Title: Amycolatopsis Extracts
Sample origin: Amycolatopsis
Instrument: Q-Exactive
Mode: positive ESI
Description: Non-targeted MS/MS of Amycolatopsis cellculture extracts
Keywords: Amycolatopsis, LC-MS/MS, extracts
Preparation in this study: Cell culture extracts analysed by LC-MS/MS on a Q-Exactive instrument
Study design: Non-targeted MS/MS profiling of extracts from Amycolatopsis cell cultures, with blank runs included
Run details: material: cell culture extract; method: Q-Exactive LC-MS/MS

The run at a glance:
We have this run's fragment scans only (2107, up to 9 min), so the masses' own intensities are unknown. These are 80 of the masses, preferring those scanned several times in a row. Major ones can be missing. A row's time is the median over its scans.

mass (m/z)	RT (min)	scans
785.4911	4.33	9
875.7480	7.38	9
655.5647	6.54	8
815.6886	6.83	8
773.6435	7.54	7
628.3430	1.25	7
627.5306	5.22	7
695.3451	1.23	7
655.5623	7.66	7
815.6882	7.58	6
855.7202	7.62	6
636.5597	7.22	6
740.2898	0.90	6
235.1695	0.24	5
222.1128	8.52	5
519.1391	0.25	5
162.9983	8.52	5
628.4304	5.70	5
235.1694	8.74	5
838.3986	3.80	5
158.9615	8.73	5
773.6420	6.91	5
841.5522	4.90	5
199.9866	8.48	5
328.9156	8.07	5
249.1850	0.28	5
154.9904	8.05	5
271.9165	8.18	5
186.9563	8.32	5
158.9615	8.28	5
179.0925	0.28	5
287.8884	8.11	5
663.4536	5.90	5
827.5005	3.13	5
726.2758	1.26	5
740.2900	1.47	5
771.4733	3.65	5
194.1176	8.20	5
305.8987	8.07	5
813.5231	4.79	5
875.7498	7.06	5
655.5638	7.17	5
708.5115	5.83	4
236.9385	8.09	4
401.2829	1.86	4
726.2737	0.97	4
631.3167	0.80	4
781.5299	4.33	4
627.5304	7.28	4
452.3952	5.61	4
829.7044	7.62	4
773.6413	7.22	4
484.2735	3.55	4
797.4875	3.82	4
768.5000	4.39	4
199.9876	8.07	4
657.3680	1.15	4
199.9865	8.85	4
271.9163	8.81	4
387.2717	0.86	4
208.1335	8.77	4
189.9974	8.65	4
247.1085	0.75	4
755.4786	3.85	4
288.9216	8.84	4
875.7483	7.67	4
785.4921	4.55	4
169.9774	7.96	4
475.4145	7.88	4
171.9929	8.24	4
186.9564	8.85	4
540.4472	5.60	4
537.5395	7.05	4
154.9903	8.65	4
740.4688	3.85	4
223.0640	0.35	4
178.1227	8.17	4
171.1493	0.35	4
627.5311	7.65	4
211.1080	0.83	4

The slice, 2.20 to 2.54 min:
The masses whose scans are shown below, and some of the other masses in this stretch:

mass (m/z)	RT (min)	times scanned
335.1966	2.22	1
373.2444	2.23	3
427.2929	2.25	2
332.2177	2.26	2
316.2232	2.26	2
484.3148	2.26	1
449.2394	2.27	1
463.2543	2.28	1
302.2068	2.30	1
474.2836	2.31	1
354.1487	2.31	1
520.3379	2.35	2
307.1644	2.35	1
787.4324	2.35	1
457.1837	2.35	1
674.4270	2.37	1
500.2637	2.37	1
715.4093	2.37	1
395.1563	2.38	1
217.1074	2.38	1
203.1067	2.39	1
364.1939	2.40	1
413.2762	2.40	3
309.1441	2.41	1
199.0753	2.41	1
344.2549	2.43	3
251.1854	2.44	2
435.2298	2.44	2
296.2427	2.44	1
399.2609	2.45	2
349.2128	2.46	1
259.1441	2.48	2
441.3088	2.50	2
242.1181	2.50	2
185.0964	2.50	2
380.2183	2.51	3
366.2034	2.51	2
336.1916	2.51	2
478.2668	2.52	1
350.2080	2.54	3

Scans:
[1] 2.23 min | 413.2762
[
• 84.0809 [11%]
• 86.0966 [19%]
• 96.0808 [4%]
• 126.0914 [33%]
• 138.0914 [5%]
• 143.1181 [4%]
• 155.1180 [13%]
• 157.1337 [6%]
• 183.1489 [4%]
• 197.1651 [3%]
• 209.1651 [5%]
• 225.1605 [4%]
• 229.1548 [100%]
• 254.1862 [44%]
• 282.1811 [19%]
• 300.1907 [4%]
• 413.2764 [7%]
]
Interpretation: Likely formula C20H36N4O5 ([M+H]+, ion C20H37N4O5+).
Peak formulas, by exact mass: 84.0809: C5H10N+; 86.0966: C5H12N+; 96.0808: C6H10N+; 126.0914: C7H12NO+; 138.0914: C8H12NO+; 155.1180: C8H15N2O+; 157.1337: C8H17N2O+; 183.1489: C10H19N2O+; 209.1651: C12H21N2O+; 225.1605: C12H21N2O2+ (C8H16N2O3 lost); 229.1548: C11H21N2O3+ (C9H16N2O2 lost); 254.1862: C13H24N3O2+ (C7H13NO3 lost); 282.1811: C14H24N3O3+ (C6H13NO2 lost); 413.2764: C20H37N4O5+ precursor

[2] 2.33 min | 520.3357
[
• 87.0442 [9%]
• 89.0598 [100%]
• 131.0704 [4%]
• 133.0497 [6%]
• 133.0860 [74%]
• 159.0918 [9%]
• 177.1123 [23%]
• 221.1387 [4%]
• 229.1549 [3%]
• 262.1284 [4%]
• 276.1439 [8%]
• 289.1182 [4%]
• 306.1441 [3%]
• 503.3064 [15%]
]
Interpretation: C22H46O12, [M+NH4]+: undecaethylene glycol or an isomer (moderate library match). OCCOCCOCCOCCOCCOCCOCCOCCOCCOCCOCCO.
Peak formulas, by exact mass: 87.0442: C4H7O2+; 89.0598: C4H9O2+; 131.0704: C6H11O3+; 133.0860: C6H13O3+; 177.1123: C8H17O4+; 221.1387: C10H21O5+; 503.3064: C22H47O12+ (NH3 lost)

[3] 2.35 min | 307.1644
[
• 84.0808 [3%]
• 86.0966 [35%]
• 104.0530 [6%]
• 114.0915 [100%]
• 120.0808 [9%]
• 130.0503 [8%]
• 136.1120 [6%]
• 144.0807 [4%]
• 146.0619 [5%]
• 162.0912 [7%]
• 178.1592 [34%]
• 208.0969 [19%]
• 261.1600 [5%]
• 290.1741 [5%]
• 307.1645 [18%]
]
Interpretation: Likely formula C16H22N2O4 ([M+H]+, ion C16H23N2O4+).
Chance of each structure for C16H22N2O4 [M+H]+: Acetyl-valyl-phenylalanine, CC(=O)NC(C(=O)NC(Cc1ccccc1)C(=O)O)C(C)C (0.06); acetyl-phenylalanylvaline, CC(=O)NC(Cc1ccccc1)C(=O)NC(C(=O)O)C(C)C (0.06); something else (0.88)
Peak formulas, by exact mass: 86.0966: C5H12N+; 114.0915: C6H12NO+ (C10H11NO3 lost); 120.0808: C8H10N+ (C8H13NO4 lost); 130.0503: C5H8NO3+ (C11H15NO lost); 136.1120: C9H14N+ (C7H9NO4 lost); 144.0807: C10H10N+ (C6H13NO4 lost); 162.0912: C10H12NO+ (C6H11NO3 lost); 178.1592: C12H20N+ (C4H3NO4 lost); 208.0969: C11H14NO3+ (C5H9NO lost); 261.1600: C15H21N2O2+ (CH2O2 lost); 307.1645: C16H23N2O4+ precursor

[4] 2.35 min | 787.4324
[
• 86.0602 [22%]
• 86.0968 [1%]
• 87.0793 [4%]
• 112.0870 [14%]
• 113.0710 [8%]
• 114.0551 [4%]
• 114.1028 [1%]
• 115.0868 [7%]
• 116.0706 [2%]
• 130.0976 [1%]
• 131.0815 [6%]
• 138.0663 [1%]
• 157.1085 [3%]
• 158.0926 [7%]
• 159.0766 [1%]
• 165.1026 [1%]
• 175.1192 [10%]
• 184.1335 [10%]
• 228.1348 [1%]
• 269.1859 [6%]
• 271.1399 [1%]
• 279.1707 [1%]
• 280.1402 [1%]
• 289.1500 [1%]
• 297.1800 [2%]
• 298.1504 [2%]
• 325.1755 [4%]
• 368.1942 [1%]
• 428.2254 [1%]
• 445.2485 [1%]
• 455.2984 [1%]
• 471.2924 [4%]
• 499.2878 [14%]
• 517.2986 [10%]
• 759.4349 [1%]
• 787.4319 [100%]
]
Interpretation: Low-mass fragments fit 165.1026 C9H13N2O+, 159.0766 C6H11N2O3+, 131.0815 C5H11N2O2+, 116.0706 C5H10NO2+, 115.0868 C5H11N2O+, 114.0551 C5H8NO2+, 113.0710 C5H9N2O+, 86.0602 C4H8NO+. No formula scored well. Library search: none.

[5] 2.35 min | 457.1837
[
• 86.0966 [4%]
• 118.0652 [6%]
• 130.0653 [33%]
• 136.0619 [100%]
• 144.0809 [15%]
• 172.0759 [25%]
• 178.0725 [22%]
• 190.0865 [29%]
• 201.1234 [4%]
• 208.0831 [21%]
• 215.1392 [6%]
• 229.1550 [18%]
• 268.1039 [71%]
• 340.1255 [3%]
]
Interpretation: Likely formula C21H24N6O6 ([M+H]+, ion C21H25N6O6+).
Chance of each structure for C21H24N6O6 [M+H]+: OCC(O)C(Nc1ncnc2c1ncn2C1OC(CO)C(O)C1O)c1c[nH]c2ccccc12 (in silico) (0.13); something else (0.87)
Peak formulas, by exact mass: 118.0652: C8H8N+; 130.0653: C9H8N+; 136.0619: C5H6N5+; 144.0809: C10H10N+; 172.0759: C11H10NO+; 178.0725: C7H8N5O+; 190.0865: C11H12NO2+; 208.0831: C8H10N5O2+; 215.1392: C10H19N2O3+; 268.1039: C10H14N5O4+ (C11H11NO2 lost)

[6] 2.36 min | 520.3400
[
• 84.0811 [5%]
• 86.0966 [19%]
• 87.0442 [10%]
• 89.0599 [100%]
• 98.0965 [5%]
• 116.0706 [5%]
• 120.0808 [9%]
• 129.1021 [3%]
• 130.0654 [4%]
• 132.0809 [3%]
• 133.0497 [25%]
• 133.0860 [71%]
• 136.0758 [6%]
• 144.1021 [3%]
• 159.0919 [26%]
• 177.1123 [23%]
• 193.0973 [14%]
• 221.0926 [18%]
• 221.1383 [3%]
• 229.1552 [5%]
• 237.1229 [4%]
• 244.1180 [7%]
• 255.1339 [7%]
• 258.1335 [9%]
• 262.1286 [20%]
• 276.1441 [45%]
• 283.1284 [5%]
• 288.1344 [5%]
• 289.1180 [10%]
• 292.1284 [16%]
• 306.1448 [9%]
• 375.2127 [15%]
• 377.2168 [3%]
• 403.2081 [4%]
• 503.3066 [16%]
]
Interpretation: Low-mass fragments fit 159.0919 C10H11N2+, 120.0808 C8H10N+, 116.0706 C5H10NO2+, 98.0965 C6H12N+, 89.0599 C4H9O2+, 87.0442 C4H7O2+, 86.0966 C5H12N+. Possible markers: 159.0919 (tryptophan immonium), 89.0599 (polyethylene glycol unit), 86.0966 (leucine or isoleucine immonium). No formula scored well. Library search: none.

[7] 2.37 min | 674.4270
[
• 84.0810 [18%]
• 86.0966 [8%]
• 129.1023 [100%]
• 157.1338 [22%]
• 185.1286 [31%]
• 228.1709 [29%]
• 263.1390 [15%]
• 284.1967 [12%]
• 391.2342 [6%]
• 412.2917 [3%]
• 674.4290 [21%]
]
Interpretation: Low-mass fragments fit 86.0966 C5H12N+, 84.0810 C5H10N+. Possible markers: 84.0810 (lysine or pipecolate immonium). No formula scored well. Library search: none.

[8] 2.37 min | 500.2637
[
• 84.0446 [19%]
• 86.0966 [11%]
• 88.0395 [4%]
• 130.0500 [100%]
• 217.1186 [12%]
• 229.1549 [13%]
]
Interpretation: Low-mass fragments fit 130.0500 C5H8NO3+, 86.0966 C5H12N+, 84.0446 C4H6NO+. Possible markers: 84.0446 (glutamate or glutamine fragment). No formula scored well. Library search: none.

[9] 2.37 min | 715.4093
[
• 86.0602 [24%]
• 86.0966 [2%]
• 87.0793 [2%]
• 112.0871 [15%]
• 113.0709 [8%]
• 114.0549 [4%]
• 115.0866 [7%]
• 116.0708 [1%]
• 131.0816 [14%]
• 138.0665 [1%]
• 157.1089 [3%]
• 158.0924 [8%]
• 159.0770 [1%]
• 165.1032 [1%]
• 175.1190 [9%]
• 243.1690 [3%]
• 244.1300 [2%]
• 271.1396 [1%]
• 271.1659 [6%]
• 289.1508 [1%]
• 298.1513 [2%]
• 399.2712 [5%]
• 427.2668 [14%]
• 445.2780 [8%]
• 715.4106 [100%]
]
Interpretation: Low-mass fragments fit 158.0924 C6H12N3O2+, 131.0816 C5H11N2O2+, 115.0866 C5H11N2O+, 114.0549 C5H8NO2+, 113.0709 C5H9N2O+, 86.0966 C5H12N+, 86.0602 C4H8NO+. No formula scored well. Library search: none.

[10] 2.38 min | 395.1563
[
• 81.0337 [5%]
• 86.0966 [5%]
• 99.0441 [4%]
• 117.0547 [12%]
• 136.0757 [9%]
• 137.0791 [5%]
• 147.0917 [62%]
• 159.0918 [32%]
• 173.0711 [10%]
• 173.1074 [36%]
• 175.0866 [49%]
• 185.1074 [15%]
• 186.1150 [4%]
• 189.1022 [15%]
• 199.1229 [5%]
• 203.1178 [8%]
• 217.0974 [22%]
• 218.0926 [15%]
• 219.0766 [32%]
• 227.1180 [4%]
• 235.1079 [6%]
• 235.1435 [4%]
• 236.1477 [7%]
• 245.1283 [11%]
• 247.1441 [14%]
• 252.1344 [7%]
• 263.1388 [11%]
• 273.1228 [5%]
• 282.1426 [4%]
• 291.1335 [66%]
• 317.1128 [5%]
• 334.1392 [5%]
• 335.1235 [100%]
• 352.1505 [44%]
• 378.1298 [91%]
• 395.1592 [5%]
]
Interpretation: Composition C17H23N4O7+; not identified further.
Peak formulas, by exact mass: 81.0337: C5H5O+; 86.0966: C5H12N+; 99.0441: C5H7O2+; 117.0547: C5H9O3+; 136.0757: C8H10NO+; 147.0917: C9H11N2+; 159.0918: C10H11N2+; 173.0711: C10H9N2O+; 173.1074: C11H13N2+; 175.0866: C10H11N2O+; 185.1074: C12H13N2+; 189.1022: C11H13N2O+; 199.1229: C13H15N2+ (C4H8N2O7 lost); 203.1178: C12H15N2O+ (C5H8N2O6 lost); 217.0974: C12H13N2O2+ (C5H10N2O5 lost); 218.0926: C11H12N3O2+ (C6H11NO5 lost); 219.0766: C11H11N2O3+ (C6H12N2O4 lost); 227.1180: C14H15N2O+ (C3H8N2O6 lost); 235.1079: C12H15N2O3+ (C5H8N2O4 lost); 235.1435: C13H19N2O2+ (C4H4N2O5 lost); 245.1283: C14H17N2O2+ (C3H6N2O5 lost); 247.1441: C14H19N2O2+ (C3H4N2O5 lost); 252.1344: C12H18N3O3+ (C5H5NO4 lost); 263.1388: C14H19N2O3+ (C3H4N2O4 lost); 273.1228: C15H17N2O3+ (C2H6N2O4 lost); 291.1335: C15H19N2O4+ (C2H4N2O3 lost); 317.1128: C16H17N2O5+ (CH6N2O2 lost); 334.1392: C16H20N3O5+ (CH3NO2 lost); 335.1235: C16H19N2O6+ (CH4N2O lost); 352.1505: C16H22N3O6+ (HNCO lost); 378.1298: C17H20N3O7+ (NH3 lost); 395.1592: C17H23N4O7+ precursor

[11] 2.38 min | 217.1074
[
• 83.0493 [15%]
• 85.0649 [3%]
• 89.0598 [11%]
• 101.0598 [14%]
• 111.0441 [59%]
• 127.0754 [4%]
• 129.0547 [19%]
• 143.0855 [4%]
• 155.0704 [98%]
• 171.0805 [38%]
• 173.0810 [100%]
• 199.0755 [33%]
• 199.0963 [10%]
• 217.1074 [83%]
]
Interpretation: [M+H]+ of C10H16O5; a weak lead is Lactone G (AA-DEG), O=C1CCCCC(=O)OCCOCCO1 or something close to it.
Chance of each structure for C10H16O5 [M+H]+: Lactone G (AA-DEG), O=C1CCCCC(=O)OCCOCCO1 (0.38); something else (0.62)
Peak formulas, by exact mass: 83.0493: C5H7O+ (C5H10O4 lost); 89.0598: C4H9O2+ (C6H8O3 lost); 101.0598: C5H9O2+ (C5H8O3 lost); 111.0441: C6H7O2+ (C4H10O3 lost); 127.0754: C7H11O2+ (C3H6O3 lost); 129.0547: C6H9O3+ (C4H8O2 lost); 155.0704: C8H11O3+ (C2H6O2 lost); 173.0810: C8H13O4+ (C2H4O lost); 199.0963: C10H15O4+ (H2O lost); 217.1074: C10H17O5+ precursor

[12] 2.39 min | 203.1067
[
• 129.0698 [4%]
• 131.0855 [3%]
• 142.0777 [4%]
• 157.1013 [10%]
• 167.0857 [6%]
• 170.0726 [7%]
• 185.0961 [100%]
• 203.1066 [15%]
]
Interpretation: Composition C13H15O2+; not identified further.
Peak formulas, by exact mass: 129.0698: C10H9+ (C3H6O2 lost); 157.1013: C12H13+ (CH2O2 lost); 167.0857: C13H11+ (2 H2O lost); 185.0961: C13H13O+ (H2O lost); 203.1066: C13H15O2+ precursor

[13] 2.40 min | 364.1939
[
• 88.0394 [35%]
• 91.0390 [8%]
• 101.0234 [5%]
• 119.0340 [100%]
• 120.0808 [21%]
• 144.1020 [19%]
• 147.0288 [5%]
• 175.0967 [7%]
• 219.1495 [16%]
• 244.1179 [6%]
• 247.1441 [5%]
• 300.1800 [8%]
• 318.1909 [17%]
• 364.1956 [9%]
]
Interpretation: Low-mass fragments fit 120.0808 C8H10N+, 91.0390 C3H7O3+, 88.0394 C3H6NO2+. Possible markers: 120.0808 (phenylalanine immonium). Formula candidates: C14H31NNaO8+, score 0.21. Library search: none.

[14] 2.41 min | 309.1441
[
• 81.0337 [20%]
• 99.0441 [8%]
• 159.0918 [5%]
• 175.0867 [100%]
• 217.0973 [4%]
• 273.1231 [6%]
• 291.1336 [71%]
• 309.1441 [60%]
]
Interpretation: Likely formula C15H20N2O5 ([M+H]+, ion C15H21N2O5+).
Chance of each structure for C15H20N2O5 [M+H]+: Cc1cc2ncc(=O)n(CC(O)C(O)C(O)CO)c2cc1C (0.44); something else (0.56)
Peak formulas, by exact mass: 81.0337: C5H5O+; 99.0441: C5H7O2+; 159.0918: C10H11N2+ (C5H10O5 lost); 175.0867: C10H11N2O+ (C5H10O4 lost); 217.0973: C12H13N2O2+ (C3H8O3 lost); 273.1231: C15H17N2O3+ (2 H2O lost); 291.1336: C15H19N2O4+ (H2O lost); 309.1441: C15H21N2O5+ precursor

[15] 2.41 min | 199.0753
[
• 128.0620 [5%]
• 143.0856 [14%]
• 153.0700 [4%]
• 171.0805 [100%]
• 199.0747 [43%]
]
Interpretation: Composition C13H11O2+; not identified further.
Peak formulas, by exact mass: 143.0856: C11H11+ (C2O2 lost); 153.0700: C12H9+ (CH2O2 lost); 171.0805: C12H11O+ (CO lost); 199.0747: C13H11O2+ precursor

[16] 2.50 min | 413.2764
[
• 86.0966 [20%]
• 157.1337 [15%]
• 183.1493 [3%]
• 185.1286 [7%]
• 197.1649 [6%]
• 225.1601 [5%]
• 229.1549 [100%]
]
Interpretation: Likely formula C20H36N4O5 ([M+H]+, ion C20H37N4O5+).
Peak formulas, by exact mass: 86.0966: C5H12N+; 157.1337: C8H17N2O+; 185.1286: C9H17N2O2+; 197.1649: C11H21N2O+; 225.1601: C12H21N2O2+ (C8H16N2O3 lost); 229.1549: C11H21N2O3+ (C9H16N2O2 lost)

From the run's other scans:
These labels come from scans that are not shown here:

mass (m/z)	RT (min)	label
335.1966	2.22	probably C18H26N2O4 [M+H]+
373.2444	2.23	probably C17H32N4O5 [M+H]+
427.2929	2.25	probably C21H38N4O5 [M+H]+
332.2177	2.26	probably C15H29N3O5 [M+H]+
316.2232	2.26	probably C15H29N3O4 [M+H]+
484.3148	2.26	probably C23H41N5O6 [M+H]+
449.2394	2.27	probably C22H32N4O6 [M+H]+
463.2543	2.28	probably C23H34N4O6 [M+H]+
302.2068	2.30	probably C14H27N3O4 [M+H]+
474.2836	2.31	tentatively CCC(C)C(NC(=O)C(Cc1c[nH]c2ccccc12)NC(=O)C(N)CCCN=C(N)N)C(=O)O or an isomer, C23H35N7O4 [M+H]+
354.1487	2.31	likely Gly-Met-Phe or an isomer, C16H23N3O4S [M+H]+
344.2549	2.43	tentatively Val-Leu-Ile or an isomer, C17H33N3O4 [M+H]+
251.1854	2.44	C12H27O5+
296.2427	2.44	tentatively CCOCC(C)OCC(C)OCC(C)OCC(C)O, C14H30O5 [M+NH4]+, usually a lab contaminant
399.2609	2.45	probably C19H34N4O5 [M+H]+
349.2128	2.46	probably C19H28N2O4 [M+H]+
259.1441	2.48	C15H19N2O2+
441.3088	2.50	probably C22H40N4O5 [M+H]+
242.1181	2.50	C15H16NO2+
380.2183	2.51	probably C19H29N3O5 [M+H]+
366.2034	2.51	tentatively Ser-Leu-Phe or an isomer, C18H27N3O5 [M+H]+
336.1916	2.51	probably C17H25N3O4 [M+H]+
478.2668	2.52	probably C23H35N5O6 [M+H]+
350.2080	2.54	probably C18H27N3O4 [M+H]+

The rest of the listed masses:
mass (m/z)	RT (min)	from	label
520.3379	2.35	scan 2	tentatively undecaethylene glycol or an isomer, C22H46O12 [M+NH4]+, usually a lab contaminant
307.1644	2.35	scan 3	probably C16H22N2O4 [M+H]+
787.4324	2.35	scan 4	unknown
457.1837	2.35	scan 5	probably C21H24N6O6 [M+H]+
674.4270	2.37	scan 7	unknown
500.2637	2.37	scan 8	unknown
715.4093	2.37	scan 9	unknown
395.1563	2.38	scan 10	C17H23N4O7+
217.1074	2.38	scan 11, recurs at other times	tentatively Lactone G (AA-DEG) or an isomer, C10H16O5 [M+H]+, usually a lab contaminant (perhaps background, or a peak's tail)
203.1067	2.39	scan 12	C13H15O2+
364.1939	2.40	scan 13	unknown
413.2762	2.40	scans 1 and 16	probably C20H36N4O5 [M+H]+
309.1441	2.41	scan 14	probably C15H20N2O5 [M+H]+
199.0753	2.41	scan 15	C13H11O2+
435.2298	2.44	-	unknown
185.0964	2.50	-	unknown